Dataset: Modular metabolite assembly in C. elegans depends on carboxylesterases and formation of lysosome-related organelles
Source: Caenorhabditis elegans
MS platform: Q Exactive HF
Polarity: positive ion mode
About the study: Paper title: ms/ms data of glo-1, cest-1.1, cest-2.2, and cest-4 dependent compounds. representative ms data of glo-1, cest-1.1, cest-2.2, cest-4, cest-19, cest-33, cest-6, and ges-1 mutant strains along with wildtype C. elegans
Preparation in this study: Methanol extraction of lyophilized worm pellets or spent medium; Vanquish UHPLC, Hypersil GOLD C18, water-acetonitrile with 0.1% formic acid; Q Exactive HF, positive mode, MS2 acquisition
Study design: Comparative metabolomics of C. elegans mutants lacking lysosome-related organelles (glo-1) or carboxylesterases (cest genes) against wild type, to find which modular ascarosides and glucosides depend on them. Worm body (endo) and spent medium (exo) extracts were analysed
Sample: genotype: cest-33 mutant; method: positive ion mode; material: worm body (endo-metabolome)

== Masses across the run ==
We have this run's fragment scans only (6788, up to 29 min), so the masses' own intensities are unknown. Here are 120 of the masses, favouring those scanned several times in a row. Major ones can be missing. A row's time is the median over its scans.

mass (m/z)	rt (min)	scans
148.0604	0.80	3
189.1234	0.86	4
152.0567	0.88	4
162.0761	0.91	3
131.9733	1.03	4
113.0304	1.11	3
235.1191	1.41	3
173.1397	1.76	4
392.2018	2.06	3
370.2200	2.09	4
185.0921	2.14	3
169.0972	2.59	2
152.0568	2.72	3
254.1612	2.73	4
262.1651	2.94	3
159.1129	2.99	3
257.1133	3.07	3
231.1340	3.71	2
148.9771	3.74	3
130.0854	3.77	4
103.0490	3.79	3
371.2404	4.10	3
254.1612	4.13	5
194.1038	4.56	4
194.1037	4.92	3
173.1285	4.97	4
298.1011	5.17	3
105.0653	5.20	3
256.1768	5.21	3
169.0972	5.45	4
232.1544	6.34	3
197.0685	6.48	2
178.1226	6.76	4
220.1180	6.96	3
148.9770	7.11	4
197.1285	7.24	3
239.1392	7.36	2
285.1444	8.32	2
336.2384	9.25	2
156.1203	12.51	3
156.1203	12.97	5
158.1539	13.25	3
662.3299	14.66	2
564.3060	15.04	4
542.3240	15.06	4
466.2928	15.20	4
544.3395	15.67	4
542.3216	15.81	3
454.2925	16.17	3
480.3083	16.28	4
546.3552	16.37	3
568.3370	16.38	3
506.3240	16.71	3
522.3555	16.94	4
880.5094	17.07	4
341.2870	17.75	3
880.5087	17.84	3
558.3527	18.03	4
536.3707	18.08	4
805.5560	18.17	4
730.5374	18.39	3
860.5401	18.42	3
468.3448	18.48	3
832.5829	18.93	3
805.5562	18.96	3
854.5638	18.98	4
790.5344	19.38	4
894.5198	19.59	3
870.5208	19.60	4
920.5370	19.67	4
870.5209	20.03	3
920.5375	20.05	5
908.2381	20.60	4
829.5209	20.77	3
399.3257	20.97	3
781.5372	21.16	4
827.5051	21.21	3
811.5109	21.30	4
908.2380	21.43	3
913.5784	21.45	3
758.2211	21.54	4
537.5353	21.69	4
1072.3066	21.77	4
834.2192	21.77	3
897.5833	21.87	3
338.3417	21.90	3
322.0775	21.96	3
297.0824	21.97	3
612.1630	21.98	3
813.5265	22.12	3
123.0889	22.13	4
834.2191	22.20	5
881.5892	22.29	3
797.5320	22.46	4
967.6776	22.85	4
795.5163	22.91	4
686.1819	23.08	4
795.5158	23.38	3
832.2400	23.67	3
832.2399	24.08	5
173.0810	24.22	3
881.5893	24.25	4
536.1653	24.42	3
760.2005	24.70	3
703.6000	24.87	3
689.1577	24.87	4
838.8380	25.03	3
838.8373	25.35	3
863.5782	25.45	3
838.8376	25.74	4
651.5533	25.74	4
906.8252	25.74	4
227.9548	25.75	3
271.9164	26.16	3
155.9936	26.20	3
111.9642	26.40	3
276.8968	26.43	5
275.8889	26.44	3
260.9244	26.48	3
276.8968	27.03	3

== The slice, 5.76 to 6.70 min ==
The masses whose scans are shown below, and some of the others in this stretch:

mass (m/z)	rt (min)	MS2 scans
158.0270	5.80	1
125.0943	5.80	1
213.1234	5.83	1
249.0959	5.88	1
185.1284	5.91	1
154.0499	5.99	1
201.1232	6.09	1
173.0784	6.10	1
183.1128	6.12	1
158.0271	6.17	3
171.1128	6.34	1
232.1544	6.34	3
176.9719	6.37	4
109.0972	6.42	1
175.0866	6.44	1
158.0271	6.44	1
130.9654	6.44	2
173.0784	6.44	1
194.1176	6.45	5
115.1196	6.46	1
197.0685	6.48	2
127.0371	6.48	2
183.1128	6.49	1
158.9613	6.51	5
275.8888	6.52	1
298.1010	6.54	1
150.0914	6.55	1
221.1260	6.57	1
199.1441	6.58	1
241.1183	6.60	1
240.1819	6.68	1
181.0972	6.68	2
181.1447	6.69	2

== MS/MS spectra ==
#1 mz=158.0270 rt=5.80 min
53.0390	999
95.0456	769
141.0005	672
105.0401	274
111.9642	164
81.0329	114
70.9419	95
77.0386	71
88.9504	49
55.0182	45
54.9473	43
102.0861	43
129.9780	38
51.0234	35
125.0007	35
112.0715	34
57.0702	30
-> Ion formula C6H8NO2S+; adduct and structure open. (p = 1.00). Likely class: Benzene and substituted derivatives.
Annotated peaks:
m/z 53.0390 C4H5+ (loss of C2H3NO2S)
m/z 55.0182 C3H3O+ (loss of C3H5NOS)
m/z 77.0386 C6H5+ (loss of H3NO2S)
m/z 81.0329 C5H5O+ (loss of CH3NOS)
m/z 141.0005 C6H5O2S+ (loss of NH3)

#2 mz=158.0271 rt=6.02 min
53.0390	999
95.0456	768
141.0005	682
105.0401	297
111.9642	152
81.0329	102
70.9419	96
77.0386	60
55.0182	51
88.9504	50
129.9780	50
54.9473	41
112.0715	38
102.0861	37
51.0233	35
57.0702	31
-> Ion formula C6H8NO2S+; adduct and structure open. (p = 1.00). Likely class: Benzene and substituted derivatives.
Annotated peaks:
m/z 53.0390 C4H5+ (loss of C2H3NO2S)
m/z 55.0182 C3H3O+ (loss of C3H5NOS)
m/z 77.0386 C6H5+ (loss of H3NO2S)
m/z 81.0329 C5H5O+ (loss of CH3NOS)
m/z 141.0005 C6H5O2S+ (loss of NH3)

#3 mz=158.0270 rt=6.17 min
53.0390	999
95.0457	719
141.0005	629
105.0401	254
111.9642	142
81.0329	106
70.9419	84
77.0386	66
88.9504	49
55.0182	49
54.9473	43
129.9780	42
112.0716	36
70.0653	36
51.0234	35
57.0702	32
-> Ion formula C6H8NO2S+; adduct and structure open. (p = 1.00). Likely class: Benzene and substituted derivatives.
Annotated peaks:
m/z 53.0390 C4H5+ (loss of C2H3NO2S)
m/z 55.0182 C3H3O+ (loss of C3H5NOS)
m/z 77.0386 C6H5+ (loss of H3NO2S)
m/z 81.0329 C5H5O+ (loss of CH3NOS)
m/z 141.0005 C6H5O2S+ (loss of NH3)

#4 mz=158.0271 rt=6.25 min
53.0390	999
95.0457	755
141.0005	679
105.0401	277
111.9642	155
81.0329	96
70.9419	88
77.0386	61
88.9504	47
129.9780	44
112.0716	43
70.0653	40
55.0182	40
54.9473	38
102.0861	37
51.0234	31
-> Ion formula C6H8NO2S+; adduct and structure open. (p = 1.00). Likely class: Benzene and substituted derivatives.
Annotated peaks:
m/z 53.0390 C4H5+ (loss of C2H3NO2S)
m/z 55.0182 C3H3O+ (loss of C3H5NOS)
m/z 70.0653 C4H8N+ (loss of C2O2S)
m/z 77.0386 C6H5+ (loss of H3NO2S)
m/z 81.0329 C5H5O+ (loss of CH3NOS)
m/z 141.0005 C6H5O2S+ (loss of NH3)

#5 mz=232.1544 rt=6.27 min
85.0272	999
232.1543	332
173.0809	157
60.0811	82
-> Ion formula C11H22NO4+; adduct and structure open. (p = 1.00). Likely class: Fatty Acyls.
Annotated peaks:
m/z 60.0811 C3H10N+ (loss of C8H12O4)
m/z 85.0272 C4H5O2+ (loss of C7H17NO2)
m/z 232.1543 C11H22NO4+ (precursor)

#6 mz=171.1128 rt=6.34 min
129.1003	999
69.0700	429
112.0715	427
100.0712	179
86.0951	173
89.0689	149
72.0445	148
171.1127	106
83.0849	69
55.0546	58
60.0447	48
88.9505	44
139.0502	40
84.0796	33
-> Tentative composition C8H15N2O2+. The call may need more than this one scan. Much of the strong signal is not assigned to this ion.

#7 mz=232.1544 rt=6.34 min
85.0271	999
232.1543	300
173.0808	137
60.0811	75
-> [M+H]+ of CAR 4:0, C11H21NO4 (rule-based lipid annotation).
Annotated peaks:
m/z 60.0811 C3H10N+ (loss of C8H12O4)
m/z 85.0271 C4H5O2+ (loss of C7H17NO2)
m/z 232.1543 C11H22NO4+ (precursor)

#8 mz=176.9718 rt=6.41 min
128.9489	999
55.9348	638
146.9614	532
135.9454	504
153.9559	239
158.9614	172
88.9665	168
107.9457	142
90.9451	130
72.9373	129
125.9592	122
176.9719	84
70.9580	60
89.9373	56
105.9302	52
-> Reads as inorganic or metal-containing ion. (p = 0.80)

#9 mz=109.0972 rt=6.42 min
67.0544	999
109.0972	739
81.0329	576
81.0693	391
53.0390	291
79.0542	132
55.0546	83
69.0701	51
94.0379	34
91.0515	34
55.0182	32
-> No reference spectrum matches. No formula scored well.

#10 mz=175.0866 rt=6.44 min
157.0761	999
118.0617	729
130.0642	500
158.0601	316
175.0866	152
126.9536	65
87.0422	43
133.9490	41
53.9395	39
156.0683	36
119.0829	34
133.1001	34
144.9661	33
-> Tentative composition C10H11N2O+. The call may need more than this one scan.

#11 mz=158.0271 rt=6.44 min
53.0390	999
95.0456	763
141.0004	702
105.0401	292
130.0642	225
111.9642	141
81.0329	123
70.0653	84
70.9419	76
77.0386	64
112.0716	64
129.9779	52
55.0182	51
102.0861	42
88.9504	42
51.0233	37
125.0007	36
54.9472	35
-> Ion formula C6H8NO2S+; adduct and structure open. (p = 1.00). Likely class: Benzene and substituted derivatives.
Annotated peaks:
m/z 53.0390 C4H5+ (loss of C2H3NO2S)
m/z 55.0182 C3H3O+ (loss of C3H5NOS)
m/z 70.0653 C4H8N+ (loss of C2O2S)
m/z 77.0386 C6H5+ (loss of H3NO2S)
m/z 81.0329 C5H5O+ (loss of CH3NOS)
m/z 141.0004 C6H5O2S+ (loss of NH3)

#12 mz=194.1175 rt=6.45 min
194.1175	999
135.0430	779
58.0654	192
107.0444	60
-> [M]+ of C11H16NO2; best candidate, uncertain: (4-carboxyphenyl)methyl-trimethylazanium, C[N+](C)(C)Cc1ccc(C(=O)O)cc1. (p = 0.58).
Annotated peaks:
m/z 58.0654 C3H8N+ (loss of C8H8O2)
m/z 135.0430 C8H7O2+ (loss of C3H9N)
m/z 194.1175 C11H16NO2+ (precursor)
Chance of each structure for C11H16NO2 [M]+:
(4-carboxyphenyl)methyl-trimethylazanium, C[N+](C)(C)Cc1ccc(C(=O)O)cc1 58%
(3-carboxyphenyl)methyl-trimethylazanium, C[N+](C)(C)Cc1cccc(C(=O)O)c1 6%
other 36%

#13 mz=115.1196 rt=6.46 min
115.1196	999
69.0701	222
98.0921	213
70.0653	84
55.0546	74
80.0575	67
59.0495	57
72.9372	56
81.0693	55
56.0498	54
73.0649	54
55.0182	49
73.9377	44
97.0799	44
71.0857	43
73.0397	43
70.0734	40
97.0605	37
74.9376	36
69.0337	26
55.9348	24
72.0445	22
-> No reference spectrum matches. No formula scored well. Mass differences fit NH3 to 98.0921.

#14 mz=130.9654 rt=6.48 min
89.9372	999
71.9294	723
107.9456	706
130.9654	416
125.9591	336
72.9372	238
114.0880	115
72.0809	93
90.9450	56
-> Reads as inorganic or metal-containing ion. (p = 0.80)

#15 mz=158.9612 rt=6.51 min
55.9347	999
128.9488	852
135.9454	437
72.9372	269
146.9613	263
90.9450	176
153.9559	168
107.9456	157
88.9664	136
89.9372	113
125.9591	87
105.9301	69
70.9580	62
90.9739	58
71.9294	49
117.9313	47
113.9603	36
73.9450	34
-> Reads as inorganic or metal-containing ion. (p = 0.80)

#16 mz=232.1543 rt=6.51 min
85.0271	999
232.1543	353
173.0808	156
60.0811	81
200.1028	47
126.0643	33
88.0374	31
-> Level 3: CAR 4:0 | C11H21NO4 | [M+H]+.
Annotated peaks:
m/z 60.0811 C3H10N+ (loss of C8H12O4)
m/z 85.0271 C4H5O2+ (loss of C7H17NO2)
m/z 232.1543 C11H22NO4+ (precursor)

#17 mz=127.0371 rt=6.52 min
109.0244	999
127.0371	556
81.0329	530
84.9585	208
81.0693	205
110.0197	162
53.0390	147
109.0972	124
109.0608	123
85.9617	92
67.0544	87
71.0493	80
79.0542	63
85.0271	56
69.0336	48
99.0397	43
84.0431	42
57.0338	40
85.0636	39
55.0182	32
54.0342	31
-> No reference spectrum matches. No formula scored well. By mass alone: 81.0329 C5H5O+.

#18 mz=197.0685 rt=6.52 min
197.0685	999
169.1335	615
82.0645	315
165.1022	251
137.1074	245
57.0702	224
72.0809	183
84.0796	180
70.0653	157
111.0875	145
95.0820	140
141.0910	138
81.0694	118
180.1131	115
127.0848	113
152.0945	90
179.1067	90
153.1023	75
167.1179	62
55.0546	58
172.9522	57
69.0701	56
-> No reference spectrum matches. No formula scored well. By mass alone: 82.0645 C5H8N+, 81.0694 C6H9+.

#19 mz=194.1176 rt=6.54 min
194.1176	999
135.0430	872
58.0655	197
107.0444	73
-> [M]+ of C11H16NO2; best candidate, uncertain: (4-carboxyphenyl)methyl-trimethylazanium, C[N+](C)(C)Cc1ccc(C(=O)O)cc1. (p = 0.58).
Annotated peaks:
m/z 58.0655 C3H8N+ (loss of C8H8O2)
m/z 135.0430 C8H7O2+ (loss of C3H9N)
m/z 194.1176 C11H16NO2+ (precursor)
Chance of each structure for C11H16NO2 [M]+:
(4-carboxyphenyl)methyl-trimethylazanium, C[N+](C)(C)Cc1ccc(C(=O)O)cc1 58%
(3-carboxyphenyl)methyl-trimethylazanium, C[N+](C)(C)Cc1cccc(C(=O)O)c1 6%
other 36%

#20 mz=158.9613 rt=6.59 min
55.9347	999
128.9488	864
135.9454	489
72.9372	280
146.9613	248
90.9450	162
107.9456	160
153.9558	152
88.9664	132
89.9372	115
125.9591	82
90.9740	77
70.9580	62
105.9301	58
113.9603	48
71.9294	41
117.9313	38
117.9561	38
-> Reads as salt cluster ion. (p = 0.80)

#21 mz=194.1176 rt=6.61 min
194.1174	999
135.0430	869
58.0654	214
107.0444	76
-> [M]+ of C11H16NO2; best candidate, uncertain: (4-carboxyphenyl)methyl-trimethylazanium, C[N+](C)(C)Cc1ccc(C(=O)O)cc1. (p = 0.58).
Annotated peaks:
m/z 58.0654 C3H8N+ (loss of C8H8O2)
m/z 135.0430 C8H7O2+ (loss of C3H9N)
m/z 194.1174 C11H16NO2+ (precursor)
Chance of each structure for C11H16NO2 [M]+:
(4-carboxyphenyl)methyl-trimethylazanium, C[N+](C)(C)Cc1ccc(C(=O)O)cc1 58%
(3-carboxyphenyl)methyl-trimethylazanium, C[N+](C)(C)Cc1cccc(C(=O)O)c1 6%
other 36%

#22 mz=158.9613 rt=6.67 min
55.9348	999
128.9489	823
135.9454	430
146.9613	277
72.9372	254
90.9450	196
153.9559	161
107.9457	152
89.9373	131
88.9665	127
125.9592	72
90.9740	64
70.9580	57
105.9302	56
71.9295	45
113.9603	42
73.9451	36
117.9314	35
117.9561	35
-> Reads as salt cluster ion. (p = 0.80)

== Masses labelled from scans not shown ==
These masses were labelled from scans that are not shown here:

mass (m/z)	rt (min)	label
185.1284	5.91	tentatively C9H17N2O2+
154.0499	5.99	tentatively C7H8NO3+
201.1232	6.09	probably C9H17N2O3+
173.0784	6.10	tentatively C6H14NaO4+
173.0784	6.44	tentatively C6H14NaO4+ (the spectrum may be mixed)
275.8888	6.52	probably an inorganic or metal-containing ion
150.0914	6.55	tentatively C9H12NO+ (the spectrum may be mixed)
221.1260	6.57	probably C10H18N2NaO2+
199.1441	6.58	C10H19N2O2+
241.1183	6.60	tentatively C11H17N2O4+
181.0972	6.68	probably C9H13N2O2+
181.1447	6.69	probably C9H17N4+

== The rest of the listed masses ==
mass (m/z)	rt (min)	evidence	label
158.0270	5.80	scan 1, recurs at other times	C6H8NO2S+ (perhaps background, or a peak's tail)
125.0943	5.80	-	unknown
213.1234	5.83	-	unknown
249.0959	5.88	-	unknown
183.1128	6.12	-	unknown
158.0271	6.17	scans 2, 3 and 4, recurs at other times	C6H8NO2S+ (perhaps background, or a peak's tail)
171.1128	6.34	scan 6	tentatively C8H15N2O2+ (the spectrum may be mixed)
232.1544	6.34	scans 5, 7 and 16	CAR 4:0, C11H21NO4 [M+H]+
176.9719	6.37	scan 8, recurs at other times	probably an inorganic or metal-containing ion (perhaps background, or a peak's tail)
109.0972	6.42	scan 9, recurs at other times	unknown (perhaps background, or a peak's tail)
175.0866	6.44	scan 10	tentatively C10H11N2O+
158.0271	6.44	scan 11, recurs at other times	C6H8NO2S+ (perhaps background, or a peak's tail)
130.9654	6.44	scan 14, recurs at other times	probably an inorganic or metal-containing ion (perhaps background, or a peak's tail)
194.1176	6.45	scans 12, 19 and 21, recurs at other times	tentatively (4-carboxyphenyl)methyl-trimethylazanium, C11H16NO2 [M]+, usually a lab contaminant (perhaps background, or a peak's tail)
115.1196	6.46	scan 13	unknown
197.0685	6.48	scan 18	unknown
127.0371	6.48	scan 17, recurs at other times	unknown (perhaps background, or a peak's tail)
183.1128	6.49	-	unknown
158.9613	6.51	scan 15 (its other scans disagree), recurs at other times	probably an inorganic or metal-containing ion (perhaps background, or a peak's tail)
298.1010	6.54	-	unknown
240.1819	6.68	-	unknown